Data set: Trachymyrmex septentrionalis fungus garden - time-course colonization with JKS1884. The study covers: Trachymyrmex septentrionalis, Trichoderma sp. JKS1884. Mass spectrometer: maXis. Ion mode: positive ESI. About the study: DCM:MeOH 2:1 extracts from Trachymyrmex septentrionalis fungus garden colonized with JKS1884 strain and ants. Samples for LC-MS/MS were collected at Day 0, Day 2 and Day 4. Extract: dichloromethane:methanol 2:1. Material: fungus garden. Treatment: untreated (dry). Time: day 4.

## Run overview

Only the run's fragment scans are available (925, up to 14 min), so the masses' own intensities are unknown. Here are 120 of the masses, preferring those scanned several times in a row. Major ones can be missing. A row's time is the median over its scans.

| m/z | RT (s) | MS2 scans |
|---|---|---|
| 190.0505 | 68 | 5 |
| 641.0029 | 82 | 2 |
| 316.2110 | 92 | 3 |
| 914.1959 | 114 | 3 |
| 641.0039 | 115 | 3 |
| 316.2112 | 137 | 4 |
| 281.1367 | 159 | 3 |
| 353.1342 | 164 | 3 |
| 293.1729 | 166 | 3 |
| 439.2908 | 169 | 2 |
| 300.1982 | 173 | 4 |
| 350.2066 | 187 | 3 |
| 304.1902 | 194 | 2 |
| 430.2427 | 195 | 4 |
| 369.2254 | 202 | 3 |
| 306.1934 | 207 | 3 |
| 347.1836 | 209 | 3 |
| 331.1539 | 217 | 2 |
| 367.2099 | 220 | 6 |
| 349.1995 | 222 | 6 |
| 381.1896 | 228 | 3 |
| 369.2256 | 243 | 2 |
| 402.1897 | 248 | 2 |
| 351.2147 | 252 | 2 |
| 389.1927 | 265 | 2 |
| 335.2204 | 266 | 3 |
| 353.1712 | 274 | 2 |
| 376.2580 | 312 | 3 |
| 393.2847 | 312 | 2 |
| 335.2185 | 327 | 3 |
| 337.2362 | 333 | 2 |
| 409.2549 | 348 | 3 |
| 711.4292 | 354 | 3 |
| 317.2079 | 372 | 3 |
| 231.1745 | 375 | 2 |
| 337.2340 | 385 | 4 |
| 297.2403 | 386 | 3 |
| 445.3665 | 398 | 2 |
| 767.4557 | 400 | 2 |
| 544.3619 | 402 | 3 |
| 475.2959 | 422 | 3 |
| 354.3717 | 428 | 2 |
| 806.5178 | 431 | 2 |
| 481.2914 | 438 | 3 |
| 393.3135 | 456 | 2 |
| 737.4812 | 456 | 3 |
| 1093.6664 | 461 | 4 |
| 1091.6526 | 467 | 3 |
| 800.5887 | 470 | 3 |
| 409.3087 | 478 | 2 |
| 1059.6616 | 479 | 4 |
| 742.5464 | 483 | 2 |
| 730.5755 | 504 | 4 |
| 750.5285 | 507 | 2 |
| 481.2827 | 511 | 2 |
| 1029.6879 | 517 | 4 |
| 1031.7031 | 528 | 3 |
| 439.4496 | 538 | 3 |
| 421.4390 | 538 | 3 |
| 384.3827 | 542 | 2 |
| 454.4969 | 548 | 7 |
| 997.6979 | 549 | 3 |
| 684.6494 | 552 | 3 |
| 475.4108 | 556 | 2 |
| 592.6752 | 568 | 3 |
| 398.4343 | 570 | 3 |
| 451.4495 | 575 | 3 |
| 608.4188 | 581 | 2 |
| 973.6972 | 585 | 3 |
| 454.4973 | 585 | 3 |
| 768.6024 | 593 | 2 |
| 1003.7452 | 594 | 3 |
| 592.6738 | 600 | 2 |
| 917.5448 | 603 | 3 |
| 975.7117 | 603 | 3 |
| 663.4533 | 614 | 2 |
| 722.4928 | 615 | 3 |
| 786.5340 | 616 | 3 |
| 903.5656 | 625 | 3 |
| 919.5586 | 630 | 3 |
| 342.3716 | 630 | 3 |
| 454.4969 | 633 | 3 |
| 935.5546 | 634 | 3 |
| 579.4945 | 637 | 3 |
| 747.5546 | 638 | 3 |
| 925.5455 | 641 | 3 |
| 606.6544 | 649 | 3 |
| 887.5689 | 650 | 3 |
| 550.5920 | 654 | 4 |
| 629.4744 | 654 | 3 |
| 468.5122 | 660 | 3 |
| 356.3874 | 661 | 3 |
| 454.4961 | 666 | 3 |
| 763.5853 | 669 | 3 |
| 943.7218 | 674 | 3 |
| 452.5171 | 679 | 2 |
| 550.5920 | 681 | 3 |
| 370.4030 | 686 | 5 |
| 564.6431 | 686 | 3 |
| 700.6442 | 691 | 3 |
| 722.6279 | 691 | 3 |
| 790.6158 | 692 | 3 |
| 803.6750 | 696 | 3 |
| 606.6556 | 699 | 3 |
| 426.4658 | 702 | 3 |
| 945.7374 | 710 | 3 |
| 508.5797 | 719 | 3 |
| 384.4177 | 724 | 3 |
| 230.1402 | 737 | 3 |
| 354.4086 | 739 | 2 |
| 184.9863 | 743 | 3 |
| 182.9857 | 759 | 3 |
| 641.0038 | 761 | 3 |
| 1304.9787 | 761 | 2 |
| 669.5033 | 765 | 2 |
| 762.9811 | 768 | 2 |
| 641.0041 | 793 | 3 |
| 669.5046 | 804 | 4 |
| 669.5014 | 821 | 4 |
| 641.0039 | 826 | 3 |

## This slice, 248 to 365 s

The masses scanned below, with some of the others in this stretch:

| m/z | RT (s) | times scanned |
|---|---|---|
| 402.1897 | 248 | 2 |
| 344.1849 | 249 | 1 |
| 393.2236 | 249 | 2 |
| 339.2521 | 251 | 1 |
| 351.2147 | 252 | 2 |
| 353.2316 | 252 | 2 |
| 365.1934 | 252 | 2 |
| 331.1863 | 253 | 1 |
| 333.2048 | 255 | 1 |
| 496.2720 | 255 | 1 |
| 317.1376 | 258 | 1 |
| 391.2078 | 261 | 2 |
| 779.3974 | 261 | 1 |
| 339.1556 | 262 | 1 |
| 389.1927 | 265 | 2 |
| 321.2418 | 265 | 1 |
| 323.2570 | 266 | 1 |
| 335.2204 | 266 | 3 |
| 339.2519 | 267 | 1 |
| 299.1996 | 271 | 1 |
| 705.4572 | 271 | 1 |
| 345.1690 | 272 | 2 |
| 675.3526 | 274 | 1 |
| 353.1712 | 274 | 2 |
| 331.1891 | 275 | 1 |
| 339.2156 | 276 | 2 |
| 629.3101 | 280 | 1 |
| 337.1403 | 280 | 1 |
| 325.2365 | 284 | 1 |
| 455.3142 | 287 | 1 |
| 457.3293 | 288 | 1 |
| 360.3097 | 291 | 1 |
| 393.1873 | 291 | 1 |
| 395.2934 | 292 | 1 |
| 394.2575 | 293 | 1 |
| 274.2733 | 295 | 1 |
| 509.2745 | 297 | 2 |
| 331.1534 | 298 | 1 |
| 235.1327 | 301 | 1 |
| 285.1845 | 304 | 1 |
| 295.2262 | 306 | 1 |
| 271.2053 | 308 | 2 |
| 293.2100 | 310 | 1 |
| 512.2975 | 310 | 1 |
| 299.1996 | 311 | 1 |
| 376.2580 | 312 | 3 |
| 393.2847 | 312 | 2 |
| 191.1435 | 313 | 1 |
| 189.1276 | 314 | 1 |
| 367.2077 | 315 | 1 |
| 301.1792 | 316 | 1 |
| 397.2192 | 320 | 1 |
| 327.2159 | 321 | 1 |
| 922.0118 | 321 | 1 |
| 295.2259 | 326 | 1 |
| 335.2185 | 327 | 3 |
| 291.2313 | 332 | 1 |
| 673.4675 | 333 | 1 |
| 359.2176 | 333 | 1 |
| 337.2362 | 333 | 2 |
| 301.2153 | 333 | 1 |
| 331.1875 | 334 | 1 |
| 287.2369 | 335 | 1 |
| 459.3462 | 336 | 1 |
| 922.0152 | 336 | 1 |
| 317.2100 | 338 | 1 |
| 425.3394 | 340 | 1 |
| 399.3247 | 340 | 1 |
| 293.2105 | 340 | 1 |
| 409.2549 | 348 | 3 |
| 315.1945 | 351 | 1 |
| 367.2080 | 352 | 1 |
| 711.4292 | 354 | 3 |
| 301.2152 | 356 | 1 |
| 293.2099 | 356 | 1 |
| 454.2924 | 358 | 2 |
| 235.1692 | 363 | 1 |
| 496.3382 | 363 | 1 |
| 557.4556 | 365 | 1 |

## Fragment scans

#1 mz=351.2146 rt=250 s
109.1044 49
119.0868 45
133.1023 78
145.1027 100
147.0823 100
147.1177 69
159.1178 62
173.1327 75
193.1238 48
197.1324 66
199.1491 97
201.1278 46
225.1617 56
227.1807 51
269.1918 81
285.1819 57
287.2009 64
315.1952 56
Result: Likely formula C20H30O5 ([M+H]+, ion C20H31O5+).
Peak formulas, by exact mass: 315.1952 = C20H27O3+ (2 H2O lost); 287.2009 = C19H27O2+ (CH2O2 + H2O lost); 269.1918 = C19H25O+; 227.1807 = C17H23+ (C3H8O5 lost); 201.1278 = C14H17O+ (C6H14O4 lost); 199.1491 = C15H19+ (C5H12O5 lost); 193.1238 = C12H17O2+ (C8H14O3 lost); 173.1327 = C13H17+ (C7H14O5 lost); 159.1178 = C12H15+ (C8H16O5 lost); 147.1177 = C11H15+; 145.1027 = C11H13+; 133.1023 = C10H13+; 119.0868 = C9H11+

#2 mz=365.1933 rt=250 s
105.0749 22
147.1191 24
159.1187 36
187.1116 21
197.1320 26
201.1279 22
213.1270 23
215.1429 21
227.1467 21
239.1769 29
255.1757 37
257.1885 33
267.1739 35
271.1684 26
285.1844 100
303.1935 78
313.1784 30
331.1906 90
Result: Composition C20H29O6+; not identified further. A better scan would help confirm this.

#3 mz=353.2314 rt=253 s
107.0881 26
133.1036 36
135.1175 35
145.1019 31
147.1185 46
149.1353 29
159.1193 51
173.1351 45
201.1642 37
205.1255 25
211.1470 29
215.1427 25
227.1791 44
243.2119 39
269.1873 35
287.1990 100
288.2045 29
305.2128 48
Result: Composition C20H33O5+; not identified further. A better scan would help confirm this.

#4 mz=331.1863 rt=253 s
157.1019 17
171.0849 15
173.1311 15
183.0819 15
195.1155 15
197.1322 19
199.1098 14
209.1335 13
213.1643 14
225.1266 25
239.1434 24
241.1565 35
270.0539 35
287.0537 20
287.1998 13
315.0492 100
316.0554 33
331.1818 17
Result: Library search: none. No confident formula. Neutral losses: CO2 to 287.1998. By mass alone: 157.1019 C12H13+.

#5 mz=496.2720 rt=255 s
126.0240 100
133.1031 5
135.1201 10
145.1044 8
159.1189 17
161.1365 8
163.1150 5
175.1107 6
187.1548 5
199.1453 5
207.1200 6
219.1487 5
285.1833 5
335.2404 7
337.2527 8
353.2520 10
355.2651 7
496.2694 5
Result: Composition C26H42NO6S+; not identified further. A better scan would help confirm this. Much of the strong signal is not assigned to this ion.

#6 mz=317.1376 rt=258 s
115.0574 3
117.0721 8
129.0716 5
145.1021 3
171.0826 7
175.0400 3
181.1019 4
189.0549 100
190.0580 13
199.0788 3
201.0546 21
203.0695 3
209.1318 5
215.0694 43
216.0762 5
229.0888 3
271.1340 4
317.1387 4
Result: Likely formula C18H20O5 ([M+H]+, ion C18H21O5+). A better scan would help confirm this.
Structure candidates for C18H20O5 [M+H]+, most likely first: CC(=O)OC(CC=C(C)C)c1coc(-c2cc(O)ccc2O)c1 15%; other 85%
Peak formulas, by exact mass: 317.1387 = C18H21O5+ (precursor); 201.0546 = C12H9O3+ (C6H12O2 lost); 189.0549 = C11H9O3+ (C7H12O2 lost); 181.1019 = C14H13+ (C4H8O5 lost); 129.0716 = C10H9+ (C8H12O5 lost)

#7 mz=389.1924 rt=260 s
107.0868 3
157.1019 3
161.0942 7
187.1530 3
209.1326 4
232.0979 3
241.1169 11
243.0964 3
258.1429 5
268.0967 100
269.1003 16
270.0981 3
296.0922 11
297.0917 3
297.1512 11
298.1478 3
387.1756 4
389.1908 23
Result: Best ion formula, uncertain: C20H30NaO6+. A better scan would help confirm this.
Peak formulas, by exact mass: 389.1908 = C20H30NaO6+ (precursor); 297.1512 = C19H21O3+; 268.0967 = C13H16O6+•; 161.0942 = C9H14NaO+

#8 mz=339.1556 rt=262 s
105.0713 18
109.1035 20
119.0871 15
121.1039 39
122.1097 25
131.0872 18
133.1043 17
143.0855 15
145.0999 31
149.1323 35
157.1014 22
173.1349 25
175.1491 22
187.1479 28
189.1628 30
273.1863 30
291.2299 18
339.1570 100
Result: Composition C19H24NaO4+; not identified further. Another ion of the same compound would help confirm this.

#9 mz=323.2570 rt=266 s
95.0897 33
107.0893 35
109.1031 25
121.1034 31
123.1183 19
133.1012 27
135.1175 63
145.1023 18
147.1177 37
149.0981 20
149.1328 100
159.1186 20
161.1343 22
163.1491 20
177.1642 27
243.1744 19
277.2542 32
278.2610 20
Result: Composition C20H35O3+; not identified further.
Peak formulas, by exact mass: 277.2542 = C19H33O+ (CH2O2 lost); 243.1744 = C17H23O+; 177.1642 = C13H21+ (C7H14O3 lost); 163.1491 = C12H19+ (C8H16O3 lost); 161.1343 = C12H17+ (C8H18O3 lost); 159.1186 = C12H15+; 149.1328 = C11H17+ (C9H18O3 lost); 147.1177 = C11H15+ (C9H20O3 lost); 145.1023 = C11H13+; 135.1175 = C10H15+ (C10H20O3 lost); 133.1012 = C10H13+ (C10H22O3 lost); 123.1183 = C9H15+

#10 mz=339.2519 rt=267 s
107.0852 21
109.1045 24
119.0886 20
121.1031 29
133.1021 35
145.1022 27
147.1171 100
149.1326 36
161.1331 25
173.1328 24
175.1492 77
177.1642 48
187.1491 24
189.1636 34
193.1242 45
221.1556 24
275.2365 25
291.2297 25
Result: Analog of Cupressicacid (C=CC(C)(O)CCC1C(=C)CCC2C(C)(C(=O)O)CCCC12C); mass difference +18.0106, +H2O. That gives C20H35O4+. The formula is firmer than the structure.
Peak formulas, by exact mass: 275.2365 = C19H31O+ (CH2O2 + H2O lost); 221.1556 = C14H21O2+ (C6H14O2 lost); 193.1242 = C12H17O2+ (C8H18O2 lost); 189.1636 = C14H21+ (C6H14O4 lost); 177.1642 = C13H21+ (C7H14O4 lost); 175.1492 = C13H19+ (C7H16O4 lost); 173.1328 = C13H17+; 161.1331 = C12H17+ (C8H18O4 lost); 149.1326 = C11H17+ (C9H18O4 lost); 147.1171 = C11H15+ (C9H20O4 lost); 145.1022 = C11H13+; 133.1021 = C10H13+; 107.0852 = C8H11+

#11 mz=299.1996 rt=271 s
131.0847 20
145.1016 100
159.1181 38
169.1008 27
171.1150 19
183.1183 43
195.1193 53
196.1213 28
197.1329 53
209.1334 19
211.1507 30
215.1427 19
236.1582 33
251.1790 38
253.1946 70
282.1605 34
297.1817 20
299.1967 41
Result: Composition C20H27O2+; not identified further.
Peak formulas, by exact mass: 251.1790 = C19H23+ (CH4O2 lost); 236.1582 = C18H20+•; 215.1427 = C15H19O+ (C5H8O lost); 211.1507 = C16H19+ (C4H8O2 lost); 209.1334 = C16H17+ (C4H10O2 lost); 197.1329 = C15H17+ (C5H10O2 lost); 183.1183 = C14H15+ (C6H12O2 lost); 159.1181 = C12H15+ (C8H12O2 lost); 145.1016 = C11H13+ (C9H14O2 lost)

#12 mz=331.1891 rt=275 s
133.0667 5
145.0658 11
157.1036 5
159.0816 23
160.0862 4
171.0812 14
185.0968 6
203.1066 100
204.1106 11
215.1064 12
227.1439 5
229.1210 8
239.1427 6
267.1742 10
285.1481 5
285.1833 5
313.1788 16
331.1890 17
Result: Composition C20H27O4+; not identified further. Likely class: Prenol lipids.
Peak formulas, by exact mass: 331.1890 = C20H27O4+ (precursor); 285.1481 = C18H21O3+ (C2H6O lost); 267.1742 = C19H23O+ (CH2O2 + H2O lost); 239.1427 = C17H19O+ (C3H8O3 lost); 227.1439 = C16H19O+ (C4H8O3 lost); 215.1064 = C14H15O2+ (C6H12O2 lost); 203.1066 = C13H15O2+ (C7H12O2 lost); 185.0968 = C13H13O+ (C7H14O3 lost); 171.0812 = C12H11O+ (C8H16O3 lost); 159.0816 = C11H11O+ (C9H16O3 lost); 145.0658 = C10H9O+ (C10H18O3 lost)

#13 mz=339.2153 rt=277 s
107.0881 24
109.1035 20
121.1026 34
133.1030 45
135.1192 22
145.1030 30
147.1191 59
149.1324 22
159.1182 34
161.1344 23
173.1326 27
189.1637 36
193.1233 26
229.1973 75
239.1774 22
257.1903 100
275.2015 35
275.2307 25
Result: Likely formula C19H30O5 ([M+H]+, ion C19H31O5+).
Peak formulas, by exact mass: 275.2015 = C18H27O2+ (CH2O2 + H2O lost); 257.1903 = C18H25O+; 229.1973 = C17H25+ (C2H6O5 lost); 193.1233 = C12H17O2+ (C7H14O3 lost); 189.1637 = C14H21+ (C5H10O5 lost); 173.1326 = C13H17+ (C6H14O5 lost); 159.1182 = C12H15+ (C7H16O5 lost); 149.1324 = C11H17+ (C8H14O5 lost); 145.1030 = C11H13+ (C8H18O5 lost); 133.1030 = C10H13+; 121.1026 = C9H13+

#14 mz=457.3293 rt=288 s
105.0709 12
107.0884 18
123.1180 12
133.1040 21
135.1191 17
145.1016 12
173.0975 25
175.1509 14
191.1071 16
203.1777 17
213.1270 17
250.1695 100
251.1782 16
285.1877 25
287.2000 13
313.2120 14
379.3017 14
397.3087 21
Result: Best ion formula, uncertain: C29H45O4+. This spectrum alone may not be enough to confirm it.

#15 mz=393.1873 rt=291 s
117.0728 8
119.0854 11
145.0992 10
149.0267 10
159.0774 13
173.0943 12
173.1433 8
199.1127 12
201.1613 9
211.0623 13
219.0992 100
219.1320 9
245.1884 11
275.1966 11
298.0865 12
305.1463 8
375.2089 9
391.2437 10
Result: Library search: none. No confident formula. By mass alone: 119.0854 C9H11+.

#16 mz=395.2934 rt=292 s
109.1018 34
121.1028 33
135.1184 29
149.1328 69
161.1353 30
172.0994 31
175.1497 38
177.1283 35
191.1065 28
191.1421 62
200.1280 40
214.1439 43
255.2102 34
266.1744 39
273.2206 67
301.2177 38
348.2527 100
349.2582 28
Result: Best ion formula, uncertain: C27H39O2+. Another ion of the same compound would help confirm this.

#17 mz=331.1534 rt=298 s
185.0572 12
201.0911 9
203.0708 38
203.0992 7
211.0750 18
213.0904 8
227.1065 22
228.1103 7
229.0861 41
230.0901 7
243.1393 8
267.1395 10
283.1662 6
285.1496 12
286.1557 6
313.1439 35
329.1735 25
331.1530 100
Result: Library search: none. No confident formula. Neutral losses: H2O to 313.1439, CH2O2 to 285.1496, CH2O2 + H2O to 267.1395.

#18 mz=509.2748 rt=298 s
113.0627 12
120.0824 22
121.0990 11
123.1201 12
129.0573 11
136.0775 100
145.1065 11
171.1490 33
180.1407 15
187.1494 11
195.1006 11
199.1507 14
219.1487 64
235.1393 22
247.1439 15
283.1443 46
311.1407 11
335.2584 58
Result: Best ion formula, uncertain: C28H37N4O5+.

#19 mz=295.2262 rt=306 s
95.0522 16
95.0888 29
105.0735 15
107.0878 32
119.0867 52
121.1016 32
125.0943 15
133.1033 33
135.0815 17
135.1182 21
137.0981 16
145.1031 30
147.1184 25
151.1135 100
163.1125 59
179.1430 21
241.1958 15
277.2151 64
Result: Composition C18H31O3+; not identified further.
Peak formulas, by exact mass: 241.1958 = C18H25+ (3 H2O lost); 179.1430 = C12H19O+ (C6H12O2 lost); 163.1125 = C11H15O+ (C7H16O2 lost); 151.1135 = C10H15O+ (C8H16O2 lost); 147.1184 = C11H15+ (C7H16O3 lost); 135.1182 = C10H15+ (C8H16O3 lost); 135.0815 = C9H11O+ (C9H20O2 lost); 121.1016 = C9H13+ (C9H18O3 lost); 119.0867 = C9H11+ (C9H20O3 lost)

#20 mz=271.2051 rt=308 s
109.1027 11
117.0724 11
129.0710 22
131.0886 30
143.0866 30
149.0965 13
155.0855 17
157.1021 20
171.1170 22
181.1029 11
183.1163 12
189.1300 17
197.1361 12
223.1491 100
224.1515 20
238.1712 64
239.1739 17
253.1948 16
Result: Composition C19H27O+; not identified further.
Peak formulas, by exact mass: 253.1948 = C19H25+ (H2O lost); 238.1712 = C18H22+•; 223.1491 = C17H19+; 171.1170 = C13H15+ (C6H12O lost); 157.1021 = C12H13+ (C7H14O lost); 155.0855 = C12H11+ (C7H16O lost); 149.0965 = C10H13O+ (C9H14 lost); 143.0866 = C11H11+ (C8H16O lost); 129.0710 = C10H9+ (C9H18O lost); 109.1027 = C8H13+ (C11H14O lost)

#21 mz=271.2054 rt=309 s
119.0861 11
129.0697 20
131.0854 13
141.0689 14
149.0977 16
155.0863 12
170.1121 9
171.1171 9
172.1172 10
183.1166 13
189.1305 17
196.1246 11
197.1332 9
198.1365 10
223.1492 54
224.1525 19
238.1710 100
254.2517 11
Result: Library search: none. No confident formula. By mass alone: 155.0863 C12H11+, 149.0977 C10H13O+, 119.0861 C9H11+.

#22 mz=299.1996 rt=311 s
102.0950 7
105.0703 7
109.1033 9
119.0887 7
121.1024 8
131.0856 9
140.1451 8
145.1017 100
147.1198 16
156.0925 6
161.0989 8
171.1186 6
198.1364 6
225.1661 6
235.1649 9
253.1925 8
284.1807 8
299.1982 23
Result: Composition C20H27O2+; not identified further.
Peak formulas, by exact mass: 225.1661 = C17H21+ (C3H6O2 lost); 171.1186 = C13H15+ (C7H12O2 lost); 145.1017 = C11H13+ (C9H14O2 lost); 131.0856 = C10H11+ (C10H16O2 lost); 121.1024 = C9H13+ (C11H14O2 lost); 105.0703 = C8H9+ (C12H18O2 lost)

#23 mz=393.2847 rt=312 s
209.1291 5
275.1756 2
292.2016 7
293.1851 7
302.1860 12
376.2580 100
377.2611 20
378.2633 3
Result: Best ion formula, uncertain: C21H37N4O3+. Another ion of the same compound would help confirm this.

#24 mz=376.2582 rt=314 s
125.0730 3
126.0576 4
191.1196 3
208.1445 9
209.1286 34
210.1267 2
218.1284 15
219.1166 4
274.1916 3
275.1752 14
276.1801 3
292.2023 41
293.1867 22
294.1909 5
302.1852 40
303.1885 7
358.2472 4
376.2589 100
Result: Likely CC(C)(C)C(=O)Nc1cc(NC(=O)C(C)(C)C)cc(NC(=O)C(C)(C)C)c1 (C21H33N3O3, [M+H]+). Likely class: Benzene and substituted derivatives.
Structure candidates for C21H33N3O3 [M+H]+, most likely first: CC(C)(C)C(=O)Nc1cc(NC(=O)C(C)(C)C)cc(NC(=O)C(C)(C)C)c1 71%; other 29%
Peak formulas, by exact mass: 376.2589 = C21H34N3O3+ (precursor); 293.1867 = C16H25N2O3+ (C5H9N lost); 292.2023 = C16H26N3O2+ (*Nc1cc(NC(=O)C(C)(C)C)cc(NC(=O)C(C)(C)C)c1); 275.1752 = C16H23N2O2+ (*c1cc(NC(=O)C(C)(C)C)cc(NC(=O)C(C)(C)C)c1); 274.1916 = C16H24N3O+ (C5H10O2 lost); 209.1286 = C11H17N2O2+ (C10H17NO lost); 208.1445 = C11H18N3O+ (C10H16O2 lost); 191.1196 = C11H15N2O+ (C10H19NO2 lost)

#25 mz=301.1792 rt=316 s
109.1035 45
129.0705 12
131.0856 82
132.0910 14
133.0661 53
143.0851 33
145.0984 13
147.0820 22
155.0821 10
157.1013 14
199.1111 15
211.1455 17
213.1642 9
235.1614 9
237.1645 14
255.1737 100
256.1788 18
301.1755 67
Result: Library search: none. No confident formula. Neutral losses: CH2O2 + H2O to 237.1645. By mass alone: 157.1013 C12H13+, 131.0856 C10H11+, 129.0705 C10H9+.

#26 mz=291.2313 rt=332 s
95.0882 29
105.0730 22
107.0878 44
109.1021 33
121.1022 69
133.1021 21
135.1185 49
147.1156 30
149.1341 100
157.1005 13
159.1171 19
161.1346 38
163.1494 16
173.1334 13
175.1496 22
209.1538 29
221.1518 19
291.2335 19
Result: Composition C19H31O2+; not identified further.
Peak formulas, by exact mass: 291.2335 = C19H31O2+ (precursor); 209.1538 = C13H21O2+ (C6H10 lost); 175.1496 = C13H19+ (C6H12O2 lost); 173.1334 = C13H17+ (C6H14O2 lost); 163.1494 = C12H19+ (C7H12O2 lost); 159.1171 = C12H15+ (C7H16O2 lost); 149.1341 = C11H17+ (C8H14O2 lost); 135.1185 = C10H15+ (C9H16O2 lost); 133.1021 = C10H13+ (C9H18O2 lost); 121.1022 = C9H13+ (C10H18O2 lost); 109.1021 = C8H13+ (C11H18O2 lost)

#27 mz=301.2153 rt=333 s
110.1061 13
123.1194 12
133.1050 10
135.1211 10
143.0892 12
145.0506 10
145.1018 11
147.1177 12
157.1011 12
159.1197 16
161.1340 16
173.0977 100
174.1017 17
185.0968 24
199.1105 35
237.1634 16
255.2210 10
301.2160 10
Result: Composition C20H29O2+; not identified further.
Peak formulas, by exact mass: 301.2160 = C20H29O2+ (precursor); 185.0968 = C13H13O+ (C7H16O lost); 173.0977 = C12H13O+ (C8H16O lost); 161.1340 = C12H17+ (C8H12O2 lost); 157.1011 = C12H13+ (C8H16O2 lost); 147.1177 = C11H15+ (C9H14O2 lost); 145.1018 = C11H13+ (C9H16O2 lost)

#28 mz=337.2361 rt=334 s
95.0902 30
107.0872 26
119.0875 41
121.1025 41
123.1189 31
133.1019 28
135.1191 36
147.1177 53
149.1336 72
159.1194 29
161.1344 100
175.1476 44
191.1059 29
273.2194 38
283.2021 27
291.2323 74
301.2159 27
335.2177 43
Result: Likely formula C20H32O4 ([M+H]+, ion C20H33O4+).
Structure candidates for C20H32O4 [M+H]+, most likely first: Dihydroagathic acid, C=C1CCC2C(C)(C(=O)O)CCCC2(C)C1CCC(C)CC(=O)O 22%; other 78%
Peak formulas, by exact mass: 301.2159 = C20H29O2+ (2 H2O lost); 291.2323 = C19H31O2+ (CH2O2 lost); 161.1344 = C12H17+ (C8H16O4 lost); 149.1336 = C11H17+ (C9H16O4 lost); 147.1177 = C11H15+ (C9H18O4 lost); 133.1019 = C10H13+; 121.1025 = C9H13+; 107.0872 = C8H11+

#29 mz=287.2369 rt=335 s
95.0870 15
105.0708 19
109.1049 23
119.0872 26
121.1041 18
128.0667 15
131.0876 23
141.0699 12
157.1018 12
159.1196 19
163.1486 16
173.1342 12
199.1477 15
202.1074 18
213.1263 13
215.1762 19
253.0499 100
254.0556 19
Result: Composition C20H31O+; not identified further. Much of the strong signal is not assigned to this ion.

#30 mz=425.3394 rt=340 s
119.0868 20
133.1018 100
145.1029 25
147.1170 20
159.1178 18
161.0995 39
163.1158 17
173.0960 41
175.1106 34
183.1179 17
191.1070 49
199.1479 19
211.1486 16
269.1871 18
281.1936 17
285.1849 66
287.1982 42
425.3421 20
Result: Best ion formula, uncertain: C29H45O2+.
Peak formulas, by exact mass: 425.3421 = C29H45O2+ (precursor); 285.1849 = C19H25O2+ (C10H20 lost); 211.1486 = C16H19+; 199.1479 = C15H19+; 191.1070 = C12H15O2+; 183.1179 = C14H15+; 173.0960 = C12H13O+; 159.1178 = C12H15+; 147.1170 = C11H15+; 145.1029 = C11H13+; 133.1018 = C10H13+; 119.0868 = C9H11+

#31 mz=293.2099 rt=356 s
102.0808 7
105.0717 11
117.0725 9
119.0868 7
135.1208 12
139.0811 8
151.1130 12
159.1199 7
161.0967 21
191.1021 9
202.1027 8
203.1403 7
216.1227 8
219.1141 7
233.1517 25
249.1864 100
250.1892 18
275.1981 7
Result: Composition C18H29O3+; not identified further.
Peak formulas, by exact mass: 249.1864 = C16H25O2+ (C2H4O lost); 161.0967 = C11H13O+ (C7H16O2 lost); 151.1130 = C10H15O+ (C8H14O2 lost); 119.0868 = C9H11+ (C9H18O3 lost)

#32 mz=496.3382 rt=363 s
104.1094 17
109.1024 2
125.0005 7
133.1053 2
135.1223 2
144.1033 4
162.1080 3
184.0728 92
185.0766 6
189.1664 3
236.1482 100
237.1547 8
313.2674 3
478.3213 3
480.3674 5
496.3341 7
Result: Composition C24H51NO7P+; not identified further. A better scan would help confirm this.

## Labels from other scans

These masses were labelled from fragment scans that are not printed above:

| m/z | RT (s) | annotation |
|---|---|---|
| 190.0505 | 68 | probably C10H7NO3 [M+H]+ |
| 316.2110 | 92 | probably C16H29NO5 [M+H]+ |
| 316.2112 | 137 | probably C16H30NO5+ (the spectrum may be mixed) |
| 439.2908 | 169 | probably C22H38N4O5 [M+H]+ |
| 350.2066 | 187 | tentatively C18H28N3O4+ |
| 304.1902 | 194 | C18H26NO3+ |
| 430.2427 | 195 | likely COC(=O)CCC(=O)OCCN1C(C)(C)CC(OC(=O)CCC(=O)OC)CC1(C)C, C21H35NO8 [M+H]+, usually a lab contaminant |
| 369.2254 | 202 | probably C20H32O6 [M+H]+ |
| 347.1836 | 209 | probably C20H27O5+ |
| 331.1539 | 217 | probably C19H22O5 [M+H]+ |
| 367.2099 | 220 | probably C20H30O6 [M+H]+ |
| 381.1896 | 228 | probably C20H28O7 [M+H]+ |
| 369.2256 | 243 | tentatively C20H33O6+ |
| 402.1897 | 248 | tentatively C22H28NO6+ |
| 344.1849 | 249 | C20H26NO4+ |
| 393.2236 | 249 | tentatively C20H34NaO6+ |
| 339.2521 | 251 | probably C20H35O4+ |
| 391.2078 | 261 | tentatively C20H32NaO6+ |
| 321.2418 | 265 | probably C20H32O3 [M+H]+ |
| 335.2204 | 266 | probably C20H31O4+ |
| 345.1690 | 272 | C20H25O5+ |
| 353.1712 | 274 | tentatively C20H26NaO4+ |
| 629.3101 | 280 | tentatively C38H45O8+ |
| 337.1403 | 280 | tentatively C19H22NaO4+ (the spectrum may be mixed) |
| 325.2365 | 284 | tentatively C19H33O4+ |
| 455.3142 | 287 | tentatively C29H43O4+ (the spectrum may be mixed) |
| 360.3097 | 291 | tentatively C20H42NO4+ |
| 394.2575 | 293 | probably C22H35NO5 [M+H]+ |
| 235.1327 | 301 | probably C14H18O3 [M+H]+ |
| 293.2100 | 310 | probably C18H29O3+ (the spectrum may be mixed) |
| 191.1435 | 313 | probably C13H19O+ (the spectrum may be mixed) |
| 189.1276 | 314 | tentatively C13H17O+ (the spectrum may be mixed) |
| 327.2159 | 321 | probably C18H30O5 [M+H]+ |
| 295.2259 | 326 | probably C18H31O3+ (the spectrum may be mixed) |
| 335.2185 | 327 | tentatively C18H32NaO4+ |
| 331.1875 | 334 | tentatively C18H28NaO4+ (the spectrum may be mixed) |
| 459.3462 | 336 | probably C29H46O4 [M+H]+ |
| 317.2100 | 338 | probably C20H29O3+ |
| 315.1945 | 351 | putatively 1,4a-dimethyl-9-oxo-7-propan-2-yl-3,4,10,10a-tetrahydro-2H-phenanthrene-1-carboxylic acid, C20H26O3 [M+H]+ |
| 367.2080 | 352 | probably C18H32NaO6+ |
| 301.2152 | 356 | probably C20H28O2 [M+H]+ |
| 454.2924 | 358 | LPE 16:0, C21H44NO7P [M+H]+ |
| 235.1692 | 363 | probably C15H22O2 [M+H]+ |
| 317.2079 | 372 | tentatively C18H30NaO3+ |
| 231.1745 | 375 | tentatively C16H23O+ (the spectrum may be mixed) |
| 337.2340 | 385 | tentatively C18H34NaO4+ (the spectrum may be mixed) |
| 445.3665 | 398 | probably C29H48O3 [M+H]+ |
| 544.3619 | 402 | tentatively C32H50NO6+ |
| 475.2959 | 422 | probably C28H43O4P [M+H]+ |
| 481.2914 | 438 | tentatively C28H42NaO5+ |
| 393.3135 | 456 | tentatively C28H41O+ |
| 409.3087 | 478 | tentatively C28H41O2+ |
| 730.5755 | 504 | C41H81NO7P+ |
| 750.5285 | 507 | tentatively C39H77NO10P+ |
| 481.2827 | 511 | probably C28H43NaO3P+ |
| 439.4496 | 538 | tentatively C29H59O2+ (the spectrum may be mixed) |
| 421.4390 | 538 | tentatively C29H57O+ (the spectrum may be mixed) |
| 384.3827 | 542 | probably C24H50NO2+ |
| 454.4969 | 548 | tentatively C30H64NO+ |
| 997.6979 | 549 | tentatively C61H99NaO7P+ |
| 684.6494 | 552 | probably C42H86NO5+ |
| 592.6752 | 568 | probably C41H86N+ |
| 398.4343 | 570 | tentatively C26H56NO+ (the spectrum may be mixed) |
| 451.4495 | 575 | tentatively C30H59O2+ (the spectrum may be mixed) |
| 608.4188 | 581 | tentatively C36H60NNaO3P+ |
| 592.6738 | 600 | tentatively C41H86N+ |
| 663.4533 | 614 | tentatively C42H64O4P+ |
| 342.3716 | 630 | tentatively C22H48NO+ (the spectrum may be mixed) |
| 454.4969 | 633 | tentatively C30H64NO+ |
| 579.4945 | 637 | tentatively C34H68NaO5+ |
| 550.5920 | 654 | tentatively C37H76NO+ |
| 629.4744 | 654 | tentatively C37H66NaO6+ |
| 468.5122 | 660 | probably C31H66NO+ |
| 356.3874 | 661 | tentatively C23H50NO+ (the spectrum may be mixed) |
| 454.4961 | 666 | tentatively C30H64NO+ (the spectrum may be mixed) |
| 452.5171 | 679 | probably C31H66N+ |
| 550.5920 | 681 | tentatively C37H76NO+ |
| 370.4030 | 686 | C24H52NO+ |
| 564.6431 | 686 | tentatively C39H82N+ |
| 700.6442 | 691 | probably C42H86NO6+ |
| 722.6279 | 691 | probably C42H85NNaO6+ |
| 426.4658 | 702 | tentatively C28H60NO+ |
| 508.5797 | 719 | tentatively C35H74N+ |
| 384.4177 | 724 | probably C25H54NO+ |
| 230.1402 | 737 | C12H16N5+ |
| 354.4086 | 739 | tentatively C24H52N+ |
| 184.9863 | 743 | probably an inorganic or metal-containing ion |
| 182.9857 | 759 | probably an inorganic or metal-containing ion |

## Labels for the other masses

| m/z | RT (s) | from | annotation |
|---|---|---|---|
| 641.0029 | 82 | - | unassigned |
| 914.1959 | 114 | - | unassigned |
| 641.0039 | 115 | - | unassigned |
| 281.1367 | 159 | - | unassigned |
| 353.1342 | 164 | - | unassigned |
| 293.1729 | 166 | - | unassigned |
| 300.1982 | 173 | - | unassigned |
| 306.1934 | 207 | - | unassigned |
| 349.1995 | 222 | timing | probably [M+H-H2O]+ of the molecule that gives 367.2099 (C20H30O6) |
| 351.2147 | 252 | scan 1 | probably C20H30O5 [M+H]+ |
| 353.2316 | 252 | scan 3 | probably C20H33O5+ |
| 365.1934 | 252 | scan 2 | probably C20H29O6+ |
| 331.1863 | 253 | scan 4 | unassigned |
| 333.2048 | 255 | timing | probably [M+H-H2O]+ of the molecule that gives 351.2147 (C20H30O5) |
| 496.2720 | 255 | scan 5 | probably C26H42NO6S+ (the spectrum may be mixed) |
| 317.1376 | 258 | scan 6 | probably C18H20O5 [M+H]+ |
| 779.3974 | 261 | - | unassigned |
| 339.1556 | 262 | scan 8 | probably C19H24NaO4+ |
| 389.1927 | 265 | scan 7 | tentatively C20H30NaO6+ |
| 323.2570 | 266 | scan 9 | C20H35O3+ |
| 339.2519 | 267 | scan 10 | C20H35O4+ |
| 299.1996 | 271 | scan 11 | C20H27O2+ |
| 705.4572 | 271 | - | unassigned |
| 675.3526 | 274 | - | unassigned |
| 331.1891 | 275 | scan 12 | C20H27O4+ |
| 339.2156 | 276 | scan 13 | probably C19H30O5 [M+H]+ |
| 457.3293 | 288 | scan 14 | tentatively C29H45O4+ |
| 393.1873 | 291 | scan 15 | unassigned |
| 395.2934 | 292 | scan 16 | tentatively C27H39O2+ |
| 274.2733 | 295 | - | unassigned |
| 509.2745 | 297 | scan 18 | tentatively C28H37N4O5+ |
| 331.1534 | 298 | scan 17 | unassigned |
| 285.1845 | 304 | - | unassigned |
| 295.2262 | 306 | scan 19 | C18H31O3+ |
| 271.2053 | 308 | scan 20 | C19H27O+ |
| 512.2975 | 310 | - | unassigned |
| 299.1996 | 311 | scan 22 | C20H27O2+ |
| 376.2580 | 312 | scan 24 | likely CC(C)(C)C(=O)Nc1cc(NC(=O)C(C)(C)C)cc(NC(=O)C(C)(C)C)c1, C21H33N3O3 [M+H]+, usually a lab contaminant |
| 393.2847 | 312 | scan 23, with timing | probably [M+NH4]+ of the molecule that gives 376.2580 (C21H33N3O3), usually a lab contaminant |
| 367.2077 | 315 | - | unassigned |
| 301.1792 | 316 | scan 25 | unassigned |
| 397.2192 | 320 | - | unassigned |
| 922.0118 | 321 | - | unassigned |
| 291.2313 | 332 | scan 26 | C19H31O2+ |
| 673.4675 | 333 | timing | probably [2M+H]+ of the molecule that gives 337.2362 (C20H32O4) |
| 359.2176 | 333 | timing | probably [M+Na]+ of the molecule that gives 337.2362 (C20H32O4) |
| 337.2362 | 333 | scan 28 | probably C20H32O4 [M+H]+ |
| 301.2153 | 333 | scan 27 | C20H29O2+ |
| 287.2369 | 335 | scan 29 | probably C20H31O+ (the spectrum may be mixed) |
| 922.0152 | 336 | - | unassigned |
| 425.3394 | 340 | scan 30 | tentatively C29H45O2+ |
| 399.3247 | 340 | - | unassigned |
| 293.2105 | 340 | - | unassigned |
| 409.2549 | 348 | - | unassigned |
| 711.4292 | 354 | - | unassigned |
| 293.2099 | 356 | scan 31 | C18H29O3+ |
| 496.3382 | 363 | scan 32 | probably C24H51NO7P+ |
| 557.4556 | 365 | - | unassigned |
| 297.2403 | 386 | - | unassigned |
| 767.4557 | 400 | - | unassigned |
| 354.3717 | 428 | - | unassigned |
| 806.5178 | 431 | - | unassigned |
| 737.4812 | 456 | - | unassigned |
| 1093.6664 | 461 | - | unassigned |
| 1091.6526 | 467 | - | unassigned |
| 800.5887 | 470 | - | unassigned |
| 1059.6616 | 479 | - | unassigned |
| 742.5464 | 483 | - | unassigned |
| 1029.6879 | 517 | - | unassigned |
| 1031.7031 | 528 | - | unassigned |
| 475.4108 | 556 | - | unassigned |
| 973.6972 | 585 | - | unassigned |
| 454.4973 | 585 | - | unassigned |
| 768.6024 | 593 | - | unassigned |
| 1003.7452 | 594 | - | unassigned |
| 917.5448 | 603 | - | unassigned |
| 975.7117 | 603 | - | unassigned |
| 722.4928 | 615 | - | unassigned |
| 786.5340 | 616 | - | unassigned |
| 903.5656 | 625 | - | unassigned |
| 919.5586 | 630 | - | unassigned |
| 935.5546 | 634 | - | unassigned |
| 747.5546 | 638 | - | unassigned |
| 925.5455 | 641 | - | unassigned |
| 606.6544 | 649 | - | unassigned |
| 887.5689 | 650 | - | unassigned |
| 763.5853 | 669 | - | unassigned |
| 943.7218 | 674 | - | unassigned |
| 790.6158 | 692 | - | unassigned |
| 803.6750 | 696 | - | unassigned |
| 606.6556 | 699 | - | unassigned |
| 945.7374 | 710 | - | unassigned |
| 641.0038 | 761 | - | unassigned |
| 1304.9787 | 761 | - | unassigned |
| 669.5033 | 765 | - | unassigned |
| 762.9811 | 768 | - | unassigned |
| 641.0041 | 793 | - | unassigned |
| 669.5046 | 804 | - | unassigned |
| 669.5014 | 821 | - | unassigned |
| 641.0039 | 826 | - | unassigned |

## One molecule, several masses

- At 220 s, 2 masses probably come from one molecule, C20H30O6: 367.2099 [M+H]+ and 349.1995 [M+H-H2O]+.
- At 252 s, 2 masses probably come from one molecule, C20H30O5: 351.2147 [M+H]+ and 333.2048 [M+H-H2O]+.
- At 312 s, 2 masses probably come from one molecule, likely CC(C)(C)C(=O)Nc1cc(NC(=O)C(C)(C)C)cc(NC(=O)C(C)(C)C)c1 (C21H33N3O3), usually a lab contaminant: 376.2580 [M+H]+ and 393.2847 [M+NH4]+.
- At 333 s, 3 masses probably come from one molecule, C20H32O4: 337.2362 [M+H]+, 359.2176 [M+Na]+ and 673.4675 [2M+H]+.